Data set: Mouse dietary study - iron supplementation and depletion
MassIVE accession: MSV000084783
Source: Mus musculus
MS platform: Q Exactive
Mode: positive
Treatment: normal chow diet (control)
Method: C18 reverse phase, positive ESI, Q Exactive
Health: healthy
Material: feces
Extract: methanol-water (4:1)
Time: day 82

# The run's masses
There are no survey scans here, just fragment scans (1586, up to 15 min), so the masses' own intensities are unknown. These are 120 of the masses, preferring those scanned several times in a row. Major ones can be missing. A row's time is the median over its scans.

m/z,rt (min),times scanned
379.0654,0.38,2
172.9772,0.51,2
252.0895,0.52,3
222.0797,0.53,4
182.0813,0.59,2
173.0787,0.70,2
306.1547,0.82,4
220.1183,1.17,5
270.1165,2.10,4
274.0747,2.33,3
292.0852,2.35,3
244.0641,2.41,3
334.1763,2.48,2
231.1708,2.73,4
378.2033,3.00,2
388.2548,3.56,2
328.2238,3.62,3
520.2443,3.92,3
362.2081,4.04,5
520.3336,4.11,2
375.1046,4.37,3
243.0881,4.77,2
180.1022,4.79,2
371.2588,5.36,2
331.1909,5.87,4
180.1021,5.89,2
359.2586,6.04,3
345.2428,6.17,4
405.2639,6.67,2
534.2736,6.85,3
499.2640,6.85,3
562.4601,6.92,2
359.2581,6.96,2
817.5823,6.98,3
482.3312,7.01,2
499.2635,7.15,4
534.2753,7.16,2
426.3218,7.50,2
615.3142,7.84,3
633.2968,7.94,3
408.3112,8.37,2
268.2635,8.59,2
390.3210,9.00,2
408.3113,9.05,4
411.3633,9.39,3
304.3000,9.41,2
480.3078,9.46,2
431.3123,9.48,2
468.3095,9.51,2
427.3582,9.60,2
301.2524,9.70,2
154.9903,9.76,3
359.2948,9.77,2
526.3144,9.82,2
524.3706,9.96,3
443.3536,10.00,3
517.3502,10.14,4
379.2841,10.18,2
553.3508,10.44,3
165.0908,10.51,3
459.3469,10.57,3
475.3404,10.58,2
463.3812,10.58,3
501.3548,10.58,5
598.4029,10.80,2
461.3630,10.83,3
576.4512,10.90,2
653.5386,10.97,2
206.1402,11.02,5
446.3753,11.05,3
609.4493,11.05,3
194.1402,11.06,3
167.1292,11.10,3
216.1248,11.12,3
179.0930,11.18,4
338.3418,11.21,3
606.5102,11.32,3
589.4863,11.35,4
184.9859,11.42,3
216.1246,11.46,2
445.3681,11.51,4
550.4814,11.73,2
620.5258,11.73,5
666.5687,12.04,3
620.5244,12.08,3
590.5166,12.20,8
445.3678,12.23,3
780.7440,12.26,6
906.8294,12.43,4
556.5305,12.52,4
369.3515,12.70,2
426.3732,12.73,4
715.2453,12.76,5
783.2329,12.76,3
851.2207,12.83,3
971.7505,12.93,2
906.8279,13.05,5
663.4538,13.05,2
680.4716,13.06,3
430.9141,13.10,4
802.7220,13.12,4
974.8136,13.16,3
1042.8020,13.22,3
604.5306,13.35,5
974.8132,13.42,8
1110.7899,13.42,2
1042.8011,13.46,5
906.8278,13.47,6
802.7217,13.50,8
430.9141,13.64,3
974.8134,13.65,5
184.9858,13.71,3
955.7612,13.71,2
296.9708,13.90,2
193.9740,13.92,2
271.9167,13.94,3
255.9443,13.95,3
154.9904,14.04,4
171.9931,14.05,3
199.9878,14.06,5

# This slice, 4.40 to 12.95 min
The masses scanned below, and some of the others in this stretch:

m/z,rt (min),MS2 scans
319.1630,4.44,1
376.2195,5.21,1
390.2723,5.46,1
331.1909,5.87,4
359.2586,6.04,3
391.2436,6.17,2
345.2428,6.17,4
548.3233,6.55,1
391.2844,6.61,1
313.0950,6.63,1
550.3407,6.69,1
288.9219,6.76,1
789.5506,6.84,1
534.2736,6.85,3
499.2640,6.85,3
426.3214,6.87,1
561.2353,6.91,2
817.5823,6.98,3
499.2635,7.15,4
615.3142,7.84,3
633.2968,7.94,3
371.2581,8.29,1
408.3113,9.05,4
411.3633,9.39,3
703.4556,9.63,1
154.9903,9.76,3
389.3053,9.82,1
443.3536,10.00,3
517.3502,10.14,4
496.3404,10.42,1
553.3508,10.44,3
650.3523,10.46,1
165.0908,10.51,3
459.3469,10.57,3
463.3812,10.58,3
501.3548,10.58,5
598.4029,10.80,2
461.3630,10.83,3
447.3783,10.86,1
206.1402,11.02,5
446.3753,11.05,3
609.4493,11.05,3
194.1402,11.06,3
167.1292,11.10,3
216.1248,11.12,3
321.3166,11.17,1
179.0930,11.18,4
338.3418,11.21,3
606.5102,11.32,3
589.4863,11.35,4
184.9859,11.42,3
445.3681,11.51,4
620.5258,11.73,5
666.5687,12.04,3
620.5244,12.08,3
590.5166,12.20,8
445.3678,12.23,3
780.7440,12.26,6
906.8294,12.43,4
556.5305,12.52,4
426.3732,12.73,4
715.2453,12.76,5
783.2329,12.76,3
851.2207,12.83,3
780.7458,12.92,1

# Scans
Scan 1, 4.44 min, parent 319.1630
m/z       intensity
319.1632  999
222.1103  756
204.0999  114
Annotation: Best ion formula, uncertain: C15H24N2NaO4+.
Fragment ions:
319.1632: precursor
222.1103: C10H17NNaO3+
204.0999: C10H15NNaO2+

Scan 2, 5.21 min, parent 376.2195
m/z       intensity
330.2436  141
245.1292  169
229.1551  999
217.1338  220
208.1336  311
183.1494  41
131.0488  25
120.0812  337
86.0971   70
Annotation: Small ions: 120.0812 C8H10N+, 86.0971 C5H12N+. Possible markers: 120.0812 (phenylalanine immonium). Formula: undetermined. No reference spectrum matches.

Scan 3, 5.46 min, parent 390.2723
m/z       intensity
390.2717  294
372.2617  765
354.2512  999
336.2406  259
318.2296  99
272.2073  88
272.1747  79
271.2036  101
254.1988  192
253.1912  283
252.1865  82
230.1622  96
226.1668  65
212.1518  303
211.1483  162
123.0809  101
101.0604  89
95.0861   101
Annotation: Ion formula C24H37O4+; adduct and structure open. The selected precursor is its M+1 isotope peak.

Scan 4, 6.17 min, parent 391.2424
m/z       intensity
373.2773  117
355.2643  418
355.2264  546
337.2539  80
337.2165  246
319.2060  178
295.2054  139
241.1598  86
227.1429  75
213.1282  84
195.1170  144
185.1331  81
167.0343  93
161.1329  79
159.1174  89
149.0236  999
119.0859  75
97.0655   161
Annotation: Small ions: 161.1329 C12H17+, 159.1174 C12H15+, 119.0859 C9H11+, 97.0655 C6H9O+. Formula: undetermined. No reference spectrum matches.

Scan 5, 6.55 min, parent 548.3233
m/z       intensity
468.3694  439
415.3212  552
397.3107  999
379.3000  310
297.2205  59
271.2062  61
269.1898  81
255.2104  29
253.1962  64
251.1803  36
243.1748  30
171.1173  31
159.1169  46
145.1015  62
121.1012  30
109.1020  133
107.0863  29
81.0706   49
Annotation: Ion formula C27H50NO8S+; adduct and structure open.

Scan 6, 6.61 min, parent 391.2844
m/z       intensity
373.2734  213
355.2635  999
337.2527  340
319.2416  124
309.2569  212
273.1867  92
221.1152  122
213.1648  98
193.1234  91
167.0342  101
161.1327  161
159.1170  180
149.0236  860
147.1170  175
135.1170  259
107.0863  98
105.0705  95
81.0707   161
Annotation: [M+H]+ of C24H38O4; probably 12-Ketolithocholic acid, CC(CCC(=O)O)C1CCC2C3CCC4CC(O)CCC4(C)C3CC(=O)C12C or a near isomer.
Candidates for C24H38O4 [M+H]+, with the chance of each:
28% 12-Ketolithocholic acid, CC(CCC(=O)O)C1CCC2C3CCC4CC(O)CCC4(C)C3CC(=O)C12C
12% 3beta-Hydroxy-11-oxo-5beta-cholan-24-oic Acid, CC(CCC(=O)O)C1CCC2C3CCC4CC(O)CCC4(C)C3C(=O)CC12C
6% 3alpha,7beta-Dihydroxy-5beta-chol-22-en-24-oic Acid, CC(C=CC(=O)O)C1CCC2C3C(O)CC4CC(O)CCC4(C)C3CCC12C
5% 7beta-Hydroxy-12-oxo-5beta-cholan-24-oic Acid, CC(CCC(=O)O)C1CCC2C3C(O)CC4CCCCC4(C)C3CC(=O)C12C
49% other
Fragment ions:
373.2734: C24H37O3+
355.2635: C24H35O2+
337.2527: C24H33O+
319.2416: C24H31+
273.1867: C18H25O2+
213.1648: C16H21+
193.1234: C12H17O2+
167.0342: C8H7O4+
161.1327: C12H17+
159.1170: C12H15+
149.0236: C8H5O3+
147.1170: C11H15+
135.1170: C10H15+
107.0863: C8H11+
105.0705: C8H9+
81.0707: C6H9+

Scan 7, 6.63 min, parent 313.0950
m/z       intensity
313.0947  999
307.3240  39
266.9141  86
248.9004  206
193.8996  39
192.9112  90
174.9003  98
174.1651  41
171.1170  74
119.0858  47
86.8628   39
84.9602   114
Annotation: Small ions: 119.0858 C9H11+. Formula: undetermined. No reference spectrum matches.

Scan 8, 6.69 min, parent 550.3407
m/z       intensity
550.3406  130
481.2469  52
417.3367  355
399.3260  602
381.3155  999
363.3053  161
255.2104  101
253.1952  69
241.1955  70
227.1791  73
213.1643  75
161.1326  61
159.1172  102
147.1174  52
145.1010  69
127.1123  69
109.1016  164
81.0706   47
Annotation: C27H52NO8S+; most likely C27H48O8S as [M+NH4]+. No structure assigned.

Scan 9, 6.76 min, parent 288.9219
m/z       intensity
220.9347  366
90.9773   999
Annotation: Reads as inorganic or metal-containing ion. This scan alone may not settle the call.

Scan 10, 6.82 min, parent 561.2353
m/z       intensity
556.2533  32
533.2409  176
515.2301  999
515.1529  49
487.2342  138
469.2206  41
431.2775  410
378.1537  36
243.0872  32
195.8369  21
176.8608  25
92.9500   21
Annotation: Precursor loses CO to 533.2409, CH2O2 to 515.2301, C2H2O3 to 487.2342. Formula: undetermined. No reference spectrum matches.

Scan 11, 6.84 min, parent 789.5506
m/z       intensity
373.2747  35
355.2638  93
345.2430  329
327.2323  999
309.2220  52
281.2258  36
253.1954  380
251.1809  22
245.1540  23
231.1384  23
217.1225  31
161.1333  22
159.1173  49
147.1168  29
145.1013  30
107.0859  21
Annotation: Best ion formula, uncertain: C46H77O10+. This scan alone may not settle the call.
Fragment ions:
355.2638: C24H35O2+
345.2430: C22H33O3+
327.2323: C22H31O2+
309.2220: C22H29O+
253.1954: C19H25+
159.1173: C12H15+

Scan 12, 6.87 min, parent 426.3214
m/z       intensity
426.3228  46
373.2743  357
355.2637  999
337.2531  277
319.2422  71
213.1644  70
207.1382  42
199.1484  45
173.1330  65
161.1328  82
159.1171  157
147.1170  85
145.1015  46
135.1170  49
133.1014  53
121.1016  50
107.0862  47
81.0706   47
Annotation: [M+NH4]+ of C24H40O5, probably Muricholic acid, CC(CCC(=O)O)C1CCC2C3C(O)C(O)C4CC(O)CCC4(C)C3CCC12C.
Candidates for C24H40O5 [M+NH4]+, with the chance of each:
73% Muricholic acid, CC(CCC(=O)O)C1CCC2C3C(O)C(O)C4CC(O)CCC4(C)C3CCC12C
5% CC(CCC(=O)O)C1CCC2C3C(O)CC4CC(O)CCC4(C)C3C(O)CC12C
22% other
Fragment ions:
426.3228: precursor
373.2743: C24H37O3+
355.2637: C24H35O2+
337.2531: C24H33O+
213.1644: C16H21+
207.1382: C13H19O2+
199.1484: C15H19+
173.1330: C13H17+
161.1328: C12H17+
159.1171: C12H15+
147.1170: C11H15+
145.1015: C11H13+
135.1170: C10H15+
133.1014: C10H13+
121.1016: C9H13+
107.0862: C8H11+
81.0706: C6H9+

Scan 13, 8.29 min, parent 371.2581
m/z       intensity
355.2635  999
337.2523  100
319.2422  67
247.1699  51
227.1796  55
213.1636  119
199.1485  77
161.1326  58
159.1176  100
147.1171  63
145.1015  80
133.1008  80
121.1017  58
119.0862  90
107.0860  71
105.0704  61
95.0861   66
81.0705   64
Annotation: Ion formula C24H35O3+; adduct and structure open.

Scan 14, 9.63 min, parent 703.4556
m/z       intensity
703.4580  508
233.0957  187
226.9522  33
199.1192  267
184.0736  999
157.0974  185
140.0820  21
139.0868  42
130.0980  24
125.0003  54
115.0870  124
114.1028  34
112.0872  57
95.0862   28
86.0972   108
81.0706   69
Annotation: Small ions: 157.0974 C7H13N2O2+, 115.0870 C5H11N2O+, 112.0872 C5H10N3+, 86.0972 C5H12N+, 81.0706 C6H9+. Formula: undetermined. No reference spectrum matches.

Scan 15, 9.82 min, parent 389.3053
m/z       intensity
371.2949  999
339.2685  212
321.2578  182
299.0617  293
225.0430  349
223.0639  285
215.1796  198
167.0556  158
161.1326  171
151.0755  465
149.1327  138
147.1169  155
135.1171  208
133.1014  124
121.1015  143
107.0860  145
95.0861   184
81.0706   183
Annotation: Tentatively Methyl Deoxycholate, COC(=O)CCC(C)C1CCC2C3CCC4CC(O)CCC4(C)C3CC(O)C12C or a related isomer (C25H42O4, [M+H-H2O]+). Likely class: Steroids and steroid derivatives.
Fragment ions:
371.2949: C25H39O2+
339.2685: C24H35O+
321.2578: C24H33+
215.1796: C16H23+
161.1326: C12H17+
151.0755: C9H11O2+
149.1327: C11H17+
147.1169: C11H15+
135.1171: C10H15+
133.1014: C10H13+
121.1015: C9H13+
107.0860: C8H11+
95.0861: C7H11+
81.0706: C6H9+

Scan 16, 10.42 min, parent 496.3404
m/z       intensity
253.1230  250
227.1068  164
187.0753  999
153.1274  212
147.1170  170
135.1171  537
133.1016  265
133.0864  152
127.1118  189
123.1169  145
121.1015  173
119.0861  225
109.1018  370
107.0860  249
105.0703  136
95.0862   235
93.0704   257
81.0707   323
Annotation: C31H46NO4+; most likely C31H42O4 as [M+NH4]+. No structure assigned.
Fragment ions:
253.1230: C17H17O2+
227.1068: C15H15O2+
187.0753: C12H11O2+
153.1274: C10H17O+
147.1170: C11H15+
135.1171: C10H15+
133.1016: C10H13+
127.1118: C8H15O+
123.1169: C9H15+
121.1015: C9H13+
119.0861: C9H11+
109.1018: C8H13+
107.0860: C8H11+
105.0703: C8H9+
95.0862: C7H11+
93.0704: C7H9+
81.0707: C6H9+

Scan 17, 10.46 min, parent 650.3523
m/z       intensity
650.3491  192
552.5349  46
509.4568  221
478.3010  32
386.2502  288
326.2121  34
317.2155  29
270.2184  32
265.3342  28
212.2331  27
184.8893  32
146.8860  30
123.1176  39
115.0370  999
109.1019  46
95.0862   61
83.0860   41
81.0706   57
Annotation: Small ions: 95.0862 C7H11+, 81.0706 C6H9+. Formula: undetermined. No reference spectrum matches.

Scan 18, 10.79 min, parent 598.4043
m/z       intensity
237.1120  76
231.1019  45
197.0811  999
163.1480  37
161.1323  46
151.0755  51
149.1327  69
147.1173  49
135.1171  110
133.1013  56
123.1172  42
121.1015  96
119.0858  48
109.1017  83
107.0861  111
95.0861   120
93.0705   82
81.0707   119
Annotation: Small ions: 149.1327 C11H17+, 135.1171 C10H15+, 133.1013 C10H13+, 121.1015 C9H13+, 109.1017 C8H13+, 107.0861 C8H11+, 95.0861 C7H11+, 93.0705 C7H9+, 81.0707 C6H9+. Formula: undetermined. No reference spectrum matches.

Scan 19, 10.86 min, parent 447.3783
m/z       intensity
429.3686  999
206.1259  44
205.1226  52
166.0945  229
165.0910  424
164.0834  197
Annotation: Precursor loses H2O to 429.3686. Formula candidates: C24H51N2O5+ 0.25. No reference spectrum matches.

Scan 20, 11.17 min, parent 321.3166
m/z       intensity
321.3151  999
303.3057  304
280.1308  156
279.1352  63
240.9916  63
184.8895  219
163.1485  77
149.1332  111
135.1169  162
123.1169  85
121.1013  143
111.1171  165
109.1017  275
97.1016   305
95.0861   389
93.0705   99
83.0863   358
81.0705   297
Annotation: Precursor loses H2O to 303.3057. Formula candidates: C22H41O+ 0.89. Under C22H41O+: fragments: 303.3057 C22H39+, 163.1485 C12H19+, 149.1332 C11H17+, 135.1169 C10H15+, 123.1169 C9H15+, 121.1013 C9H13+, 111.1171 C8H15+, 109.1017 C8H13+, 97.1016 C7H13+, 95.0861 C7H11+, 93.0705 C7H9+, 83.0863 C6H11+, 81.0705 C6H9+. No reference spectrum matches.

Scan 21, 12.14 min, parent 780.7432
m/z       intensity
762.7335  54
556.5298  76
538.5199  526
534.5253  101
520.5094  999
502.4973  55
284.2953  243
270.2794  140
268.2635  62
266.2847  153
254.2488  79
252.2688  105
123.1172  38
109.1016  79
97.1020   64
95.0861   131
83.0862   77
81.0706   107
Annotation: Tentatively CCCCCCCCCCCCCCCC(O)C(CO)NC(=O)CC(CCCCCCCCCCCCC)OC(=O)CCCCCCCCCCCCCC or a related isomer (C49H97NO5, [M+H]+).
Candidates for C49H97NO5 [M+H]+, with the chance of each:
39% CCCCCCCCCCCCCCCC(O)C(CO)NC(=O)CC(CCCCCCCCCCCCC)OC(=O)CCCCCCCCCCCCCC
5% CCCCCCCCCCCCCCCC(O)C(CO)NC(=O)CCCCCCCCCCCCCCCOC(=O)CCCCCCCCCCCCCC
56% other
Fragment ions:
762.7335: C49H96NO4+
556.5298: C34H70NO4+
538.5199: C34H68NO3+
534.5253: C35H68NO2+
520.5094: C34H66NO2+
284.2953: C18H38NO+
270.2794: C17H36NO+
268.2635: C17H34NO+
266.2847: C18H36N+
254.2488: C16H32NO+
252.2688: C17H34N+
109.1016: C8H13+
97.1020: C7H13+
95.0861: C7H11+
83.0862: C6H11+
81.0706: C6H9+

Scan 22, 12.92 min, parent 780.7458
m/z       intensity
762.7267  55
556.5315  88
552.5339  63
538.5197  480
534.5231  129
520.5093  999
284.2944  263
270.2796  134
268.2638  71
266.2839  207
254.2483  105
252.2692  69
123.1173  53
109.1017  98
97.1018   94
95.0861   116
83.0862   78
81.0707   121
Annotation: Tentatively CCCCCCCCCCCCCCCC(O)C(CO)NC(=O)CC(CCCCCCCCCCCCC)OC(=O)CCCCCCCCCCCCCC or a related isomer (C49H97NO5, [M+H]+). Likely class: Fatty Acyls.
Candidates for C49H97NO5 [M+H]+, with the chance of each:
39% CCCCCCCCCCCCCCCC(O)C(CO)NC(=O)CC(CCCCCCCCCCCCC)OC(=O)CCCCCCCCCCCCCC
5% CCCCCCCCCCCCCCCC(O)C(CO)NC(=O)CCCCCCCCCCCCCCCOC(=O)CCCCCCCCCCCCCC
56% other
Fragment ions:
556.5315: C34H70NO4+
538.5197: C34H68NO3+
520.5093: C34H66NO2+
284.2944: C18H38NO+
270.2796: C17H36NO+
268.2638: C17H34NO+
266.2839: C18H36N+
254.2483: C16H32NO+
252.2692: C17H34N+
123.1173: C9H15+
109.1017: C8H13+
97.1018: C7H13+
95.0861: C7H11+
83.0862: C6H11+
81.0707: C6H9+

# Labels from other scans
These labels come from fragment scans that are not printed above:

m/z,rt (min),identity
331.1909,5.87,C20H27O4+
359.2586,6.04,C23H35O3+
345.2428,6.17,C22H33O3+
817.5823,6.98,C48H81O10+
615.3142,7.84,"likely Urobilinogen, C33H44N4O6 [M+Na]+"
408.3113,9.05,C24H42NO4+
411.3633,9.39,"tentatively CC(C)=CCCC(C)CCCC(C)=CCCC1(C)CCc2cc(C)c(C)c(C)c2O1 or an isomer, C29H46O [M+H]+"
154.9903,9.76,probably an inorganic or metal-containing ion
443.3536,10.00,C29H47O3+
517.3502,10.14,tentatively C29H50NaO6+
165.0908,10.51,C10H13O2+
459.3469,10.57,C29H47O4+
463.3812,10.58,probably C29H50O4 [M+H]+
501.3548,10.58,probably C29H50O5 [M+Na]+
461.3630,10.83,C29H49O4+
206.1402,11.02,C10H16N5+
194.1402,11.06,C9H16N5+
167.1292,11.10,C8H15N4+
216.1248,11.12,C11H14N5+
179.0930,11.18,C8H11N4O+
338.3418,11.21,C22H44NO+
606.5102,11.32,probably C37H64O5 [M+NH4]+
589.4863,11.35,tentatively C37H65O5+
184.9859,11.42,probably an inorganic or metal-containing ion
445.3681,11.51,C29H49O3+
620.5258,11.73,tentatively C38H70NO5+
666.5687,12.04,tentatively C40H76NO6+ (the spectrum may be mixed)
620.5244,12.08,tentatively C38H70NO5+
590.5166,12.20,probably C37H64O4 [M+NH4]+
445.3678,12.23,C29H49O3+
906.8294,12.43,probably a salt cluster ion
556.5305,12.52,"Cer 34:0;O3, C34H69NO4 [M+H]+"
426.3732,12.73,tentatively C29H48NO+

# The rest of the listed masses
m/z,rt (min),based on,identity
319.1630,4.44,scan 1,tentatively C15H24N2NaO4+
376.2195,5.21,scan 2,unknown
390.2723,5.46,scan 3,perhaps an isotope peak of C24H37O4+
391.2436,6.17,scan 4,unknown
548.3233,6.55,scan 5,probably C27H50NO8S+
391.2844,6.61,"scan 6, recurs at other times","likely 12-Ketolithocholic acid or an isomer, C24H38O4 [M+H]+ (perhaps background, or a peak's tail)"
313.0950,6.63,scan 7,unknown
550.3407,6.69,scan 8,probably C27H48O8S [M+NH4]+
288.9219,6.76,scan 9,probably an inorganic or metal-containing ion
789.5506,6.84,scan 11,tentatively C46H77O10+
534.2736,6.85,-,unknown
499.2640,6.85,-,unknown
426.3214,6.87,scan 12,"likely Muricholic acid, C24H40O5 [M+NH4]+"
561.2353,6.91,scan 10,unknown
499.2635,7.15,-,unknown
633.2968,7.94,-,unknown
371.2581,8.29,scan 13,probably C24H35O3+
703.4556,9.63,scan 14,unknown
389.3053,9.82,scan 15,"tentatively Methyl Deoxycholate or an isomer, C25H42O4 [M+H-H2O]+"
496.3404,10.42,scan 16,probably C31H42O4 [M+NH4]+
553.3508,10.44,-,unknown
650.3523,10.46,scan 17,unknown
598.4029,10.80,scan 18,unknown
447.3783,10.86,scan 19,unknown
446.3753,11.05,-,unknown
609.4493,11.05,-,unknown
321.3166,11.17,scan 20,unknown
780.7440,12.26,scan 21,"tentatively CCCCCCCCCCCCCCCC(O)C(CO)NC(=O)CC(CCCCCCCCCCCCC)OC(=O)CCCCCCCCCCCCCC or an isomer, C49H97NO5 [M+H]+"
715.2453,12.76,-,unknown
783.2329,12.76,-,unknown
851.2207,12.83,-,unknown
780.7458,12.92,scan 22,"tentatively CCCCCCCCCCCCCCCC(O)C(CO)NC(=O)CC(CCCCCCCCCCCCC)OC(=O)CCCCCCCCCCCCCC or an isomer, C49H97NO5 [M+H]+"